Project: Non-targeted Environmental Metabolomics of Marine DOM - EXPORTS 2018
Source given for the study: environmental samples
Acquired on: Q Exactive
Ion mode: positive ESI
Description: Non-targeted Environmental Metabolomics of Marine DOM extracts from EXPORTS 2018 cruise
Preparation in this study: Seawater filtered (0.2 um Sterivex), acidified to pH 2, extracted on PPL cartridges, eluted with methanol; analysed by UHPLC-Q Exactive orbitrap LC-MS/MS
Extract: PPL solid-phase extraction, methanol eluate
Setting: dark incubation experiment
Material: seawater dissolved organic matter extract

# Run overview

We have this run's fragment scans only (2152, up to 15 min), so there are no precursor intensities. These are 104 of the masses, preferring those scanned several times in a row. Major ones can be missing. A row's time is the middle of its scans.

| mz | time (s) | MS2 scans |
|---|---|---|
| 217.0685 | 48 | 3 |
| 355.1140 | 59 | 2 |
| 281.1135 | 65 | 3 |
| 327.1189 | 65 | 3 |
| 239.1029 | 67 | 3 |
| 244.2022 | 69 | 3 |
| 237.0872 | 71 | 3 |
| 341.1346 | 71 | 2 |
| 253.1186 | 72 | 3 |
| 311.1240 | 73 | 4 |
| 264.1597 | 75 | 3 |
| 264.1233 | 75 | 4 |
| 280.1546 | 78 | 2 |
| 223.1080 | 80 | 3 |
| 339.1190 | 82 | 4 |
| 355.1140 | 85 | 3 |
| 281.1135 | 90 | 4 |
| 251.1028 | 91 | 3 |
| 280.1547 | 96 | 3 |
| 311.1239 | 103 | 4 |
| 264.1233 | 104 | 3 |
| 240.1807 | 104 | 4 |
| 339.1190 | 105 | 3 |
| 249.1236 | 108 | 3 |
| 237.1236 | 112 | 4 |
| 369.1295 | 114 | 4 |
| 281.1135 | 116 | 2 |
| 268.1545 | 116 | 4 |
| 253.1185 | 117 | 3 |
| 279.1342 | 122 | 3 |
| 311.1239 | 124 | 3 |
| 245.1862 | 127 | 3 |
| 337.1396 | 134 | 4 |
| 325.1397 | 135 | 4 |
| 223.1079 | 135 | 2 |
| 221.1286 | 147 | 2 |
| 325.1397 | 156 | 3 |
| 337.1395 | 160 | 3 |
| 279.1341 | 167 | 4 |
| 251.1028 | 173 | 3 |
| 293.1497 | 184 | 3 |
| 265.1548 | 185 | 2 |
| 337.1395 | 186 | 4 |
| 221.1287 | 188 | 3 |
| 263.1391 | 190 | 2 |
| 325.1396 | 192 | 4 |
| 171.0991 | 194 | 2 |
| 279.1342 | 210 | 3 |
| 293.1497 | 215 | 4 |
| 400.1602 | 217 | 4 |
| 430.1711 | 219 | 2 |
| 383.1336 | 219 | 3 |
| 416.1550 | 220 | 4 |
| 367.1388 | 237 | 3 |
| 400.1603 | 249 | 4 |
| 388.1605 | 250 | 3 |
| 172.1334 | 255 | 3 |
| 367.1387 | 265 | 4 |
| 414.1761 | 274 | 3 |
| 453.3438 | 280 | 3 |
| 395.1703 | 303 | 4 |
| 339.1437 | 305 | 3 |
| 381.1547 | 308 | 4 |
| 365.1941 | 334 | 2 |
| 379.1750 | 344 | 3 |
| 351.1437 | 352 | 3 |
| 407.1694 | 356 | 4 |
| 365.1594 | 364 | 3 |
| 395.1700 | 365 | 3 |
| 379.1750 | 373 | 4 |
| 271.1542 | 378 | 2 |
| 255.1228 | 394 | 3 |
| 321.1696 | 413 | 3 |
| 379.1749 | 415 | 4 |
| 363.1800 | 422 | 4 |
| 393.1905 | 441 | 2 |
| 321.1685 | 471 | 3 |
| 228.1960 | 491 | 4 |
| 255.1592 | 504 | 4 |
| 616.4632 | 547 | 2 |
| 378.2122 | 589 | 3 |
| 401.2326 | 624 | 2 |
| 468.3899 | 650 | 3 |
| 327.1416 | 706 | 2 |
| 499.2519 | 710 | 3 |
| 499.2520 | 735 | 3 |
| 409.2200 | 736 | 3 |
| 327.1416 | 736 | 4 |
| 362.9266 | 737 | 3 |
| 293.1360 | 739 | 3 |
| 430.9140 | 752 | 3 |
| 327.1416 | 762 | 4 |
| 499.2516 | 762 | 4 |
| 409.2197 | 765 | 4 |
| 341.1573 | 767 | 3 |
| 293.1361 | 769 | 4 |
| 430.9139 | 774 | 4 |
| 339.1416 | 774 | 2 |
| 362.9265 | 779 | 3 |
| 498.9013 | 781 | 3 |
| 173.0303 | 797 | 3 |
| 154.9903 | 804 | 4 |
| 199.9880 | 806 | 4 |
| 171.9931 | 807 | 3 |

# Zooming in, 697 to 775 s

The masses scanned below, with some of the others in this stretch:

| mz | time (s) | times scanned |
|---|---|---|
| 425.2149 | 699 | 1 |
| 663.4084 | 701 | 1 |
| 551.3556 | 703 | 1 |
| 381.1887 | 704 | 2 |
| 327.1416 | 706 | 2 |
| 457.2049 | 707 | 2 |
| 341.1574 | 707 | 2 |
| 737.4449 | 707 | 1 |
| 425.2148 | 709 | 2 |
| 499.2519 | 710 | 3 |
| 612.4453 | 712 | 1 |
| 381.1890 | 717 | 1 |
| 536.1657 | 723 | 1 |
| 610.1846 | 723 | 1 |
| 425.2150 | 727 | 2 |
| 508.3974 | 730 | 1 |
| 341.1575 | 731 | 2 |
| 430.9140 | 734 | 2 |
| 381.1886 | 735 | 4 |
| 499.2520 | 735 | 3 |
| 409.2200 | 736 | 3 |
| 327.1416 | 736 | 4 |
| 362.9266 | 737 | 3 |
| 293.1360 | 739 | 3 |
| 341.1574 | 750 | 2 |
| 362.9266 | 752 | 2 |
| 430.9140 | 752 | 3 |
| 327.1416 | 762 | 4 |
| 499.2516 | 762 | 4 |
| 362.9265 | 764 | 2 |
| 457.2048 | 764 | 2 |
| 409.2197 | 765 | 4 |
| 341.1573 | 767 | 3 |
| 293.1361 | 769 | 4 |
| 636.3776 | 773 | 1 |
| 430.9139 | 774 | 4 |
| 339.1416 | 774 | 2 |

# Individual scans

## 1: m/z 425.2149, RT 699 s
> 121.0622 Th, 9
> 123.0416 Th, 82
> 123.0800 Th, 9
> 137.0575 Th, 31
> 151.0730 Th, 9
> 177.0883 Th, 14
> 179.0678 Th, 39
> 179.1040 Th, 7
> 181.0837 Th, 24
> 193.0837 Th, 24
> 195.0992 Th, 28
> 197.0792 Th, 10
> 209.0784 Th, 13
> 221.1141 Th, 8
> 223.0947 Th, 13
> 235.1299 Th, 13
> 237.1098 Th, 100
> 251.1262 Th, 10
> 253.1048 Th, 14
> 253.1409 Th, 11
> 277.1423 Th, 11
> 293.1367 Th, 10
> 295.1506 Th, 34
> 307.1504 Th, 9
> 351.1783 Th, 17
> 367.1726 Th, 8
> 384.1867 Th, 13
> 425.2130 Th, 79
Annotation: Ion C20H34NaO8+, likely [M+Na]+ of C20H34O8; structure open.
Peak assignments:
- 121.0622 C6H10NaO+
- 123.0416 C5H8NaO2+
- 123.0800 C8H11O+
- 137.0575 C6H10NaO2+
- 151.0730 C7H12NaO2+
- 177.0883 C9H14NaO2+
- 179.0678 C8H12NaO3+
- 179.1040 C9H16NaO2+
- 181.0837 C8H14NaO3+
- 193.0837 C9H14NaO3+
- 195.0992 C9H16NaO3+
- 197.0792 C8H14NaO4+
- 209.0784 C9H14NaO4+
- 221.1141 C11H18NaO3+
- 223.0947 C10H16NaO4+
- 235.1299 C12H20NaO3+ loss of C8H14O5
- 237.1098 C11H18NaO4+ loss of C9H16O4
- 251.1262 C12H20NaO4+ loss of C8H14O4
- 253.1048 C11H18NaO5+ loss of C9H16O3
- 253.1409 C12H22NaO4+ loss of C8H12O4
- 293.1367 C14H22NaO5+ loss of C6H12O3
- 351.1783 C17H28NaO6+ loss of C3H6O2
- 367.1726 C17H28NaO7+ loss of C3H6O
- 425.2130 C20H34NaO8+ (precursor)

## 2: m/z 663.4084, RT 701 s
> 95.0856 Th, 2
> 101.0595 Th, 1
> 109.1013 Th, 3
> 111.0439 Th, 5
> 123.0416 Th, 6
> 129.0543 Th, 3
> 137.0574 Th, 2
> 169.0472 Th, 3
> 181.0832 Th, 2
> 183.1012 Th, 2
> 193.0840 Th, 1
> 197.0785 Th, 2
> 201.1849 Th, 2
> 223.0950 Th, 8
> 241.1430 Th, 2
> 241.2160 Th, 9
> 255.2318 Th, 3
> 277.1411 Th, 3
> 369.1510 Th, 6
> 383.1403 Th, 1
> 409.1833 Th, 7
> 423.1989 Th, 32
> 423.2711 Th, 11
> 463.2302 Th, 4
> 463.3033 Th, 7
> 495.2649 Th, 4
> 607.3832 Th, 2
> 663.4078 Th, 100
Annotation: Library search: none. Formula: undetermined. By mass alone: 129.0543 C6H9O3+, 111.0439 C6H7O2+, 109.1013 C8H13+, 95.0856 C7H11+.

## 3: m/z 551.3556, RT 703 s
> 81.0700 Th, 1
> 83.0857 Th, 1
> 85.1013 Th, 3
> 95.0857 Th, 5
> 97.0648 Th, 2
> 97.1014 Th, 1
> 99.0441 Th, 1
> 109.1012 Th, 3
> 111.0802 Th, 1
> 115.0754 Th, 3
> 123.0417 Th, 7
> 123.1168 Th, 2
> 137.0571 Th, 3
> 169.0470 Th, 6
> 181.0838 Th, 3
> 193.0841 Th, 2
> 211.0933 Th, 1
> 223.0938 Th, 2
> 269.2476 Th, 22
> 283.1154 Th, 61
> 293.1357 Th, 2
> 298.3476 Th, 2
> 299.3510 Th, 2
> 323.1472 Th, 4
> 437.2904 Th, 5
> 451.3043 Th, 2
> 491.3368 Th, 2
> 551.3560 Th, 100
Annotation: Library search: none. Formula: undetermined. By mass alone: 115.0754 C6H11O2+, 95.0857 C7H11+.

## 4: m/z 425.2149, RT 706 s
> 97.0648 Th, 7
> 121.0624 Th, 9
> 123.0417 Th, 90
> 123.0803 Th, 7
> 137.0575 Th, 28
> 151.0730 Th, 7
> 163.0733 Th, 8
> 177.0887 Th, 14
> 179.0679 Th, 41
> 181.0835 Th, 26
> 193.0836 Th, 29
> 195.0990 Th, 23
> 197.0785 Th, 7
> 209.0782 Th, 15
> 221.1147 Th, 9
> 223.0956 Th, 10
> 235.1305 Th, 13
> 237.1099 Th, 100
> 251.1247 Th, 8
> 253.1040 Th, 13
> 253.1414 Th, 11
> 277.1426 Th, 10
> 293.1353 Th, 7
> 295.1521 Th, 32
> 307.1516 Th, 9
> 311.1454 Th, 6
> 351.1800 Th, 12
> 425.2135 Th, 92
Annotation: Ion C20H34NaO8+, likely [M+Na]+ of C20H34O8; structure open.
Peak assignments:
- 97.0648 C6H9O+
- 121.0624 C6H10NaO+
- 123.0417 C5H8NaO2+
- 123.0803 C8H11O+
- 137.0575 C6H10NaO2+
- 151.0730 C7H12NaO2+
- 163.0733 C8H12NaO2+
- 177.0887 C9H14NaO2+
- 179.0679 C8H12NaO3+
- 181.0835 C8H14NaO3+
- 193.0836 C9H14NaO3+
- 195.0990 C9H16NaO3+
- 197.0785 C8H14NaO4+
- 209.0782 C9H14NaO4+
- 221.1147 C11H18NaO3+
- 235.1305 C12H20NaO3+ loss of C8H14O5
- 237.1099 C11H18NaO4+ loss of C9H16O4
- 251.1247 C12H20NaO4+ loss of C8H14O4
- 253.1040 C11H18NaO5+ loss of C9H16O3
- 253.1414 C12H22NaO4+ loss of C8H12O4
- 293.1353 C14H22NaO5+ loss of C6H12O3
- 295.1521 C14H24NaO5+ loss of C6H10O3
- 307.1516 C15H24NaO5+ loss of C5H10O3
- 351.1800 C19H27O6+
- 425.2135 C20H34NaO8+ (precursor)

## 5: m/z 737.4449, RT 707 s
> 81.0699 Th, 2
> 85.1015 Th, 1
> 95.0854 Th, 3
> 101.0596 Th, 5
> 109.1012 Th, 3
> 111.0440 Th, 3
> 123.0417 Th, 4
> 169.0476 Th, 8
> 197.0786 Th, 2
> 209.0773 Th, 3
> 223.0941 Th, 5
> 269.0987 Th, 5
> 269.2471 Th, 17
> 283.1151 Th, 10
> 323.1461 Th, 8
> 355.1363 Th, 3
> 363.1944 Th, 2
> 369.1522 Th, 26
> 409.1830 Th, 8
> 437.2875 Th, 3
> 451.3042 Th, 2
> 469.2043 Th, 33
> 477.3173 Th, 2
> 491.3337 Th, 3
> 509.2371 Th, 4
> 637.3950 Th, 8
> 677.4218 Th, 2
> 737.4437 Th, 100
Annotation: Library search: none. Tentative formulas, best first: C38H66NaO12+, score 0.24. By mass alone: 111.0440 C6H7O2+, 109.1012 C8H13+, 101.0596 C5H9O2+, 95.0854 C7H11+, 81.0699 C6H9+.

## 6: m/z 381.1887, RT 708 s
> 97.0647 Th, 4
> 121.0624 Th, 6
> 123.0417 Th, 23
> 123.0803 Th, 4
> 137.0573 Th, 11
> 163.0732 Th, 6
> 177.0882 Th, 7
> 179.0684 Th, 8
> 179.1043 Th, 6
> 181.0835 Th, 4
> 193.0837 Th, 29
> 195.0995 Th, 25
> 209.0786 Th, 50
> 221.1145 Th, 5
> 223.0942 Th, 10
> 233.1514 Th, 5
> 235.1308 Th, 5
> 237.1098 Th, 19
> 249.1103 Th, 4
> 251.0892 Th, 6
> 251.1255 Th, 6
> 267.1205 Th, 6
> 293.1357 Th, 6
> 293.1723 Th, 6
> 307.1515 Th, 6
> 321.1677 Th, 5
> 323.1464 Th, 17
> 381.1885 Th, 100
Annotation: Ion C18H30NaO7+, likely [M+Na]+ of C18H30O7; structure open.
Peak assignments:
- 97.0647 C6H9O+
- 121.0624 C6H10NaO+
- 123.0417 C5H8NaO2+
- 123.0803 C8H11O+
- 137.0573 C6H10NaO2+
- 163.0732 C8H12NaO2+
- 177.0882 C9H14NaO2+
- 179.0684 C8H12NaO3+
- 179.1043 C9H16NaO2+
- 181.0835 C8H14NaO3+
- 193.0837 C9H14NaO3+ loss of C9H16O4
- 195.0995 C9H16NaO3+ loss of C9H14O4
- 209.0786 C9H14NaO4+ loss of C9H16O3
- 221.1145 C11H18NaO3+ loss of C7H12O4
- 223.0942 C10H16NaO4+ loss of C8H14O3
- 233.1514 C13H22NaO2+ loss of C5H8O5
- 235.1308 C12H20NaO3+ loss of C6H10O4
- 237.1098 C11H18NaO4+ loss of C7H12O3
- 249.1103 C12H18NaO4+ loss of C6H12O3
- 251.0892 C11H16NaO5+ loss of C7H14O2
- 251.1255 C12H20NaO4+ loss of C6H10O3
- 267.1205 C12H20NaO5+ loss of C6H10O2
- 293.1357 C14H22NaO5+ loss of C4H8O2
- 293.1723 C15H26NaO4+ loss of C3H4O3
- 307.1515 C15H24NaO5+ loss of C3H6O2
- 321.1677 C16H26NaO5+ loss of C2H4O2
- 323.1464 C15H24NaO6+ loss of C3H6O
- 381.1885 C18H30NaO7+ (precursor)

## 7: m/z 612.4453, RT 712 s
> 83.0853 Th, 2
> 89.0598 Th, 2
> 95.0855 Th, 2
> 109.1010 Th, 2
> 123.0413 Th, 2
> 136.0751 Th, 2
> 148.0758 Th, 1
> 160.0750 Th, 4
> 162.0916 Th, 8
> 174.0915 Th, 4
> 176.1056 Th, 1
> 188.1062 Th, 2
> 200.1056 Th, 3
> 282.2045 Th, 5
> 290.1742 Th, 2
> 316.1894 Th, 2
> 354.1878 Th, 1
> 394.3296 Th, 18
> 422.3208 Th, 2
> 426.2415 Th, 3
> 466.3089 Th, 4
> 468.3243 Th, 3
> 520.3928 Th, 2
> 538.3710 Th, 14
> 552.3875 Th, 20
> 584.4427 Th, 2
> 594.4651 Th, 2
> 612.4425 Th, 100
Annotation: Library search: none. Formula: undetermined. By mass alone: 109.1010 C8H13+, 95.0855 C7H11+, 89.0598 C4H9O2+, 83.0853 C6H11+.

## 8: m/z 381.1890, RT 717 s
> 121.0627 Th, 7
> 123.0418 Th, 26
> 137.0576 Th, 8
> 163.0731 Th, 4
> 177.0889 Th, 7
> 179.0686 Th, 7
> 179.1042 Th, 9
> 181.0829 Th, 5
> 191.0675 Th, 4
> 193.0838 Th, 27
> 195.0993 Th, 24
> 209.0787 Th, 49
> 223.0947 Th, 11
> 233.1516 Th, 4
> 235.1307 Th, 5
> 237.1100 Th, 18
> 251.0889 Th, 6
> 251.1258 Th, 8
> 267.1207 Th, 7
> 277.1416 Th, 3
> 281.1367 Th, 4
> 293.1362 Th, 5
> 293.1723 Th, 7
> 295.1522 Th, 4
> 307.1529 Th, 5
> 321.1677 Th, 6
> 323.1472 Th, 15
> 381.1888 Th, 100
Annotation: Ion C18H30NaO7+, likely [M+Na]+ of C18H30O7; structure open.
Peak assignments:
- 121.0627 C6H10NaO+
- 123.0418 C5H8NaO2+
- 137.0576 C6H10NaO2+
- 163.0731 C8H12NaO2+
- 177.0889 C9H14NaO2+
- 179.0686 C8H12NaO3+
- 179.1042 C9H16NaO2+
- 181.0829 C8H14NaO3+
- 191.0675 C9H12NaO3+ loss of C9H18O4
- 193.0838 C9H14NaO3+ loss of C9H16O4
- 195.0993 C9H16NaO3+ loss of C9H14O4
- 209.0787 C9H14NaO4+ loss of C9H16O3
- 223.0947 C10H16NaO4+ loss of C8H14O3
- 233.1516 C13H22NaO2+ loss of C5H8O5
- 235.1307 C12H20NaO3+ loss of C6H10O4
- 237.1100 C11H18NaO4+ loss of C7H12O3
- 251.0889 C11H16NaO5+ loss of C7H14O2
- 251.1258 C12H20NaO4+ loss of C6H10O3
- 267.1207 C12H20NaO5+ loss of C6H10O2
- 277.1416 C14H22NaO4+ loss of C4H8O3
- 281.1367 C13H22NaO5+ loss of C5H8O2
- 293.1362 C14H22NaO5+ loss of C4H8O2
- 293.1723 C15H26NaO4+ loss of C3H4O3
- 295.1522 C14H24NaO5+ loss of C4H6O2
- 321.1677 C16H26NaO5+ loss of C2H4O2
- 323.1472 C15H24NaO6+ loss of C3H6O
- 381.1888 C18H30NaO7+ (precursor)

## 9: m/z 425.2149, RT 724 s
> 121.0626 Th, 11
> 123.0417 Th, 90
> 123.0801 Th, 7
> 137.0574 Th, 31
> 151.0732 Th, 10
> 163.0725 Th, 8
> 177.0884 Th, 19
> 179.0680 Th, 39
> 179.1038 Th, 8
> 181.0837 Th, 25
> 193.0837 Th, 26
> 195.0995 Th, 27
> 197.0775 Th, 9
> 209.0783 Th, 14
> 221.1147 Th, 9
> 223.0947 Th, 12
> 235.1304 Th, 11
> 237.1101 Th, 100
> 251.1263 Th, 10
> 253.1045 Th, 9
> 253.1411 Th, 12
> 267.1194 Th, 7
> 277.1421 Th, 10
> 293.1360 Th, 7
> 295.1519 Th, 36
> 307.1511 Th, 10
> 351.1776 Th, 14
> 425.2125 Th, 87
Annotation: Ion C20H34NaO8+, likely [M+Na]+ of C20H34O8; structure open.
Peak assignments:
- 121.0626 C6H10NaO+
- 123.0417 C5H8NaO2+
- 123.0801 C8H11O+
- 137.0574 C6H10NaO2+
- 151.0732 C7H12NaO2+
- 163.0725 C8H12NaO2+
- 177.0884 C9H14NaO2+
- 179.0680 C8H12NaO3+
- 179.1038 C9H16NaO2+
- 181.0837 C8H14NaO3+
- 193.0837 C9H14NaO3+
- 195.0995 C9H16NaO3+
- 209.0783 C9H14NaO4+
- 221.1147 C11H18NaO3+
- 223.0947 C10H16NaO4+
- 235.1304 C12H20NaO3+ loss of C8H14O5
- 237.1101 C11H18NaO4+ loss of C9H16O4
- 251.1263 C12H20NaO4+ loss of C8H14O4
- 253.1045 C11H18NaO5+ loss of C9H16O3
- 253.1411 C12H22NaO4+ loss of C8H12O4
- 277.1421 C14H22NaO4+ loss of C6H12O4
- 293.1360 C14H22NaO5+ loss of C6H12O3
- 295.1519 C14H24NaO5+ loss of C6H10O3
- 307.1511 C15H24NaO5+ loss of C5H10O3
- 351.1776 C17H28NaO6+ loss of C3H6O2
- 425.2125 C20H34NaO8+ (precursor)

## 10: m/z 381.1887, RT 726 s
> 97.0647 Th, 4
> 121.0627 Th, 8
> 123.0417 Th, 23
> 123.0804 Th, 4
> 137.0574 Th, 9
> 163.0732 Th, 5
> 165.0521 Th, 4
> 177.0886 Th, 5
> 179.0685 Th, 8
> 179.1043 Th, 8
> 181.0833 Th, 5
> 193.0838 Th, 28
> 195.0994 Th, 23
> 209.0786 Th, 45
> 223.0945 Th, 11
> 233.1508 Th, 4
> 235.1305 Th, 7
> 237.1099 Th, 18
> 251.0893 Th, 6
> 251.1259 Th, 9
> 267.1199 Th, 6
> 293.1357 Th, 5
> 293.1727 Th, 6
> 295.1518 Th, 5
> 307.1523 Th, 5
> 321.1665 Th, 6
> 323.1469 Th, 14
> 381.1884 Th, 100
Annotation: Ion C18H30NaO7+, likely [M+Na]+ of C18H30O7; structure open.
Peak assignments:
- 97.0647 C6H9O+
- 121.0627 C6H10NaO+
- 123.0417 C5H8NaO2+
- 123.0804 C8H11O+
- 137.0574 C6H10NaO2+
- 163.0732 C8H12NaO2+
- 165.0521 C7H10NaO3+
- 177.0886 C9H14NaO2+
- 179.0685 C8H12NaO3+
- 179.1043 C9H16NaO2+
- 181.0833 C8H14NaO3+
- 193.0838 C9H14NaO3+ loss of C9H16O4
- 195.0994 C9H16NaO3+ loss of C9H14O4
- 209.0786 C9H14NaO4+ loss of C9H16O3
- 223.0945 C10H16NaO4+ loss of C8H14O3
- 233.1508 C13H22NaO2+ loss of C5H8O5
- 235.1305 C12H20NaO3+ loss of C6H10O4
- 237.1099 C11H18NaO4+ loss of C7H12O3
- 251.0893 C11H16NaO5+ loss of C7H14O2
- 251.1259 C12H20NaO4+ loss of C6H10O3
- 267.1199 C12H20NaO5+ loss of C6H10O2
- 293.1357 C14H22NaO5+ loss of C4H8O2
- 293.1727 C15H26NaO4+ loss of C3H4O3
- 295.1518 C14H24NaO5+ loss of C4H6O2
- 307.1523 C15H24NaO5+ loss of C3H6O2
- 321.1665 C16H26NaO5+ loss of C2H4O2
- 323.1469 C15H24NaO6+ loss of C3H6O
- 381.1884 C18H30NaO7+ (precursor)

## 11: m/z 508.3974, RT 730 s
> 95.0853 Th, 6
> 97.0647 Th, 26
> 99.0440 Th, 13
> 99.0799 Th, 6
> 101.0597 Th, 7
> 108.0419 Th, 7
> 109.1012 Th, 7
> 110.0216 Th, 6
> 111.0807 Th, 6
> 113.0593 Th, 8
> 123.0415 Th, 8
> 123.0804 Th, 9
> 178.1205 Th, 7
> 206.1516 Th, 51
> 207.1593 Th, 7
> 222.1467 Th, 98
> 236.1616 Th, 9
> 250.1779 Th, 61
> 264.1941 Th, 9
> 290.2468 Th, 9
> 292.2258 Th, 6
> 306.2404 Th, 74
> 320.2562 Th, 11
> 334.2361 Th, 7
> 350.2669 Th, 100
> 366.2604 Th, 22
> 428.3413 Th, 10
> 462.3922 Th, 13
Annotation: Best ion formula, uncertain: C28H55NNaO5+.
Peak assignments:
- 95.0853 C7H11+
- 97.0647 C6H9O+
- 99.0440 C5H7O2+
- 99.0799 C6H11O+
- 101.0597 C5H9O2+
- 108.0419 C4H7NNaO+
- 109.1012 C8H13+
- 110.0216 C3H5NNaO2+
- 111.0807 C7H11O+
- 113.0593 C6H9O2+
- 123.0415 C5H8NaO2+
- 123.0804 C8H11O+
- 178.1205 C9H17NNaO+
- 206.1516 C11H21NNaO+
- 207.1593 C10H23O4+
- 222.1467 C11H21NNaO2+
- 236.1616 C12H23NNaO2+
- 250.1779 C13H25NNaO2+
- 264.1941 C14H27NNaO2+
- 292.2258 C16H31NNaO2+
- 306.2404 C17H33NNaO2+
- 320.2562 C18H35NNaO2+ loss of C10H20O3
- 334.2361 C18H33NNaO3+ loss of C10H22O2
- 350.2669 C19H37NNaO3+ loss of C9H18O2
- 462.3922 C27H53NNaO3+ loss of CH2O2

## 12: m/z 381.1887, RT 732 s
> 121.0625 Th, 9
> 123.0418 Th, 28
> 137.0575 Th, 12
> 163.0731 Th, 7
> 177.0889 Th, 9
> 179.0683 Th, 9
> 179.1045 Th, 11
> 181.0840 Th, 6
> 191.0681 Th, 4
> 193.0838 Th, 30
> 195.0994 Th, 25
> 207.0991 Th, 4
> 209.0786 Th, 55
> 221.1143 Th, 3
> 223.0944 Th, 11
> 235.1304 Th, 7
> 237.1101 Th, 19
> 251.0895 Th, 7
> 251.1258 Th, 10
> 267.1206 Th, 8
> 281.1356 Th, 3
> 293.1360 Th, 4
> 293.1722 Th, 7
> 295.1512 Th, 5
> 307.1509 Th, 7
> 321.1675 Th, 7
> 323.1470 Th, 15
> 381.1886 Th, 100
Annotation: Ion C18H30NaO7+, likely [M+Na]+ of C18H30O7; structure open.
Peak assignments:
- 121.0625 C6H10NaO+
- 123.0418 C5H8NaO2+
- 137.0575 C6H10NaO2+
- 163.0731 C8H12NaO2+
- 177.0889 C9H14NaO2+
- 179.0683 C8H12NaO3+
- 179.1045 C9H16NaO2+
- 181.0840 C8H14NaO3+
- 191.0681 C9H12NaO3+ loss of C9H18O4
- 193.0838 C9H14NaO3+ loss of C9H16O4
- 195.0994 C9H16NaO3+ loss of C9H14O4
- 207.0991 C10H16NaO3+ loss of C8H14O4
- 209.0786 C9H14NaO4+ loss of C9H16O3
- 221.1143 C11H18NaO3+ loss of C7H12O4
- 223.0944 C10H16NaO4+ loss of C8H14O3
- 235.1304 C12H20NaO3+ loss of C6H10O4
- 237.1101 C11H18NaO4+ loss of C7H12O3
- 251.0895 C11H16NaO5+ loss of C7H14O2
- 251.1258 C12H20NaO4+ loss of C6H10O3
- 267.1206 C12H20NaO5+ loss of C6H10O2
- 281.1356 C13H22NaO5+ loss of C5H8O2
- 293.1360 C14H22NaO5+ loss of C4H8O2
- 293.1722 C15H26NaO4+ loss of C3H4O3
- 295.1512 C14H24NaO5+ loss of C4H6O2
- 307.1509 C15H24NaO5+ loss of C3H6O2
- 321.1675 C16H26NaO5+ loss of C2H4O2
- 323.1470 C15H24NaO6+ loss of C3H6O
- 381.1886 C18H30NaO7+ (precursor)

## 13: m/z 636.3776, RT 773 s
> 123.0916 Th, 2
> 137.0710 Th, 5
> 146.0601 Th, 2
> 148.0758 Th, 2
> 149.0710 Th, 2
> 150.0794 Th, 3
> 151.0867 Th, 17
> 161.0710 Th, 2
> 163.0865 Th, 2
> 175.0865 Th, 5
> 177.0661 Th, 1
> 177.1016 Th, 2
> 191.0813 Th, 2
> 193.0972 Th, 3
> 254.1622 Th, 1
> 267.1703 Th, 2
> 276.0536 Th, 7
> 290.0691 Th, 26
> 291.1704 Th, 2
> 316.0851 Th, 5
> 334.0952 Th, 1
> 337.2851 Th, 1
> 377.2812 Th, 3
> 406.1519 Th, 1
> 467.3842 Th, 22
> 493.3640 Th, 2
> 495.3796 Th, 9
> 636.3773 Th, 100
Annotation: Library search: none. Formula: undetermined. By mass alone: 151.0867 C8H11N2O+, 137.0710 C7H9N2O+, 123.0916 C7H11N2+.

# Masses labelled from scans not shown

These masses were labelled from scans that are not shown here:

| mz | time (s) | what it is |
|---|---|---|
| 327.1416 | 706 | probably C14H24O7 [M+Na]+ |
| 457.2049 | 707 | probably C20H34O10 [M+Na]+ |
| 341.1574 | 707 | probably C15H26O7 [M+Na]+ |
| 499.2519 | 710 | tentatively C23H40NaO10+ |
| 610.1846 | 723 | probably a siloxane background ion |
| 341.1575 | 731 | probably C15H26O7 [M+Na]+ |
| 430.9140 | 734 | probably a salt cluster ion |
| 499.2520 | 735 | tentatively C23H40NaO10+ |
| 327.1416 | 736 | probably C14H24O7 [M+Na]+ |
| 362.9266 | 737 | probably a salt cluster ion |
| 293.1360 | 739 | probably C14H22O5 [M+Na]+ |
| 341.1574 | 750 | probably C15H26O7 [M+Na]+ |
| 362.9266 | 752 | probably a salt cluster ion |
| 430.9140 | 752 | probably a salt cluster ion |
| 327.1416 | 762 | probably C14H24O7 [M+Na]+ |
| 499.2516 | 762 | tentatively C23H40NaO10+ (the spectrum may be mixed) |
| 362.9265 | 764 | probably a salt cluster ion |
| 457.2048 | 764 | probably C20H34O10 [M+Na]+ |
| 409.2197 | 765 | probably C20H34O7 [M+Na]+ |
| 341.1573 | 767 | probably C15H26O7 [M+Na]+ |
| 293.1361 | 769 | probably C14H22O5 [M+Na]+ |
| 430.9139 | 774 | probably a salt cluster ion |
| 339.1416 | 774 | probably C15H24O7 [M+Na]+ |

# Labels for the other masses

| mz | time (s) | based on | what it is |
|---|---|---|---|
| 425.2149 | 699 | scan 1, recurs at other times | probably C20H34O8 [M+Na]+ (perhaps background, or a peak's tail) |
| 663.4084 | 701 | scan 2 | not assigned |
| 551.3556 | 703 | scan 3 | not assigned |
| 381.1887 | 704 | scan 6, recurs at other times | probably C18H30O7 [M+Na]+ (perhaps background, or a peak's tail) |
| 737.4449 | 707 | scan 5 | not assigned |
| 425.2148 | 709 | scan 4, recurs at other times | probably C20H34O8 [M+Na]+ (perhaps background, or a peak's tail) |
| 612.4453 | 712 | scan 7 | not assigned |
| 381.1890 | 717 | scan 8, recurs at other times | probably C18H30O7 [M+Na]+ (perhaps background, or a peak's tail) |
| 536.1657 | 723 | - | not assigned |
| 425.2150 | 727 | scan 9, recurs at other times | probably C20H34O8 [M+Na]+ (perhaps background, or a peak's tail) |
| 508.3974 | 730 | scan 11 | tentatively C28H55NNaO5+ |
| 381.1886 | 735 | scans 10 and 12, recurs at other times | probably C18H30O7 [M+Na]+ (perhaps background, or a peak's tail) |
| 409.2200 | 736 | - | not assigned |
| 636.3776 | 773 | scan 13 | not assigned |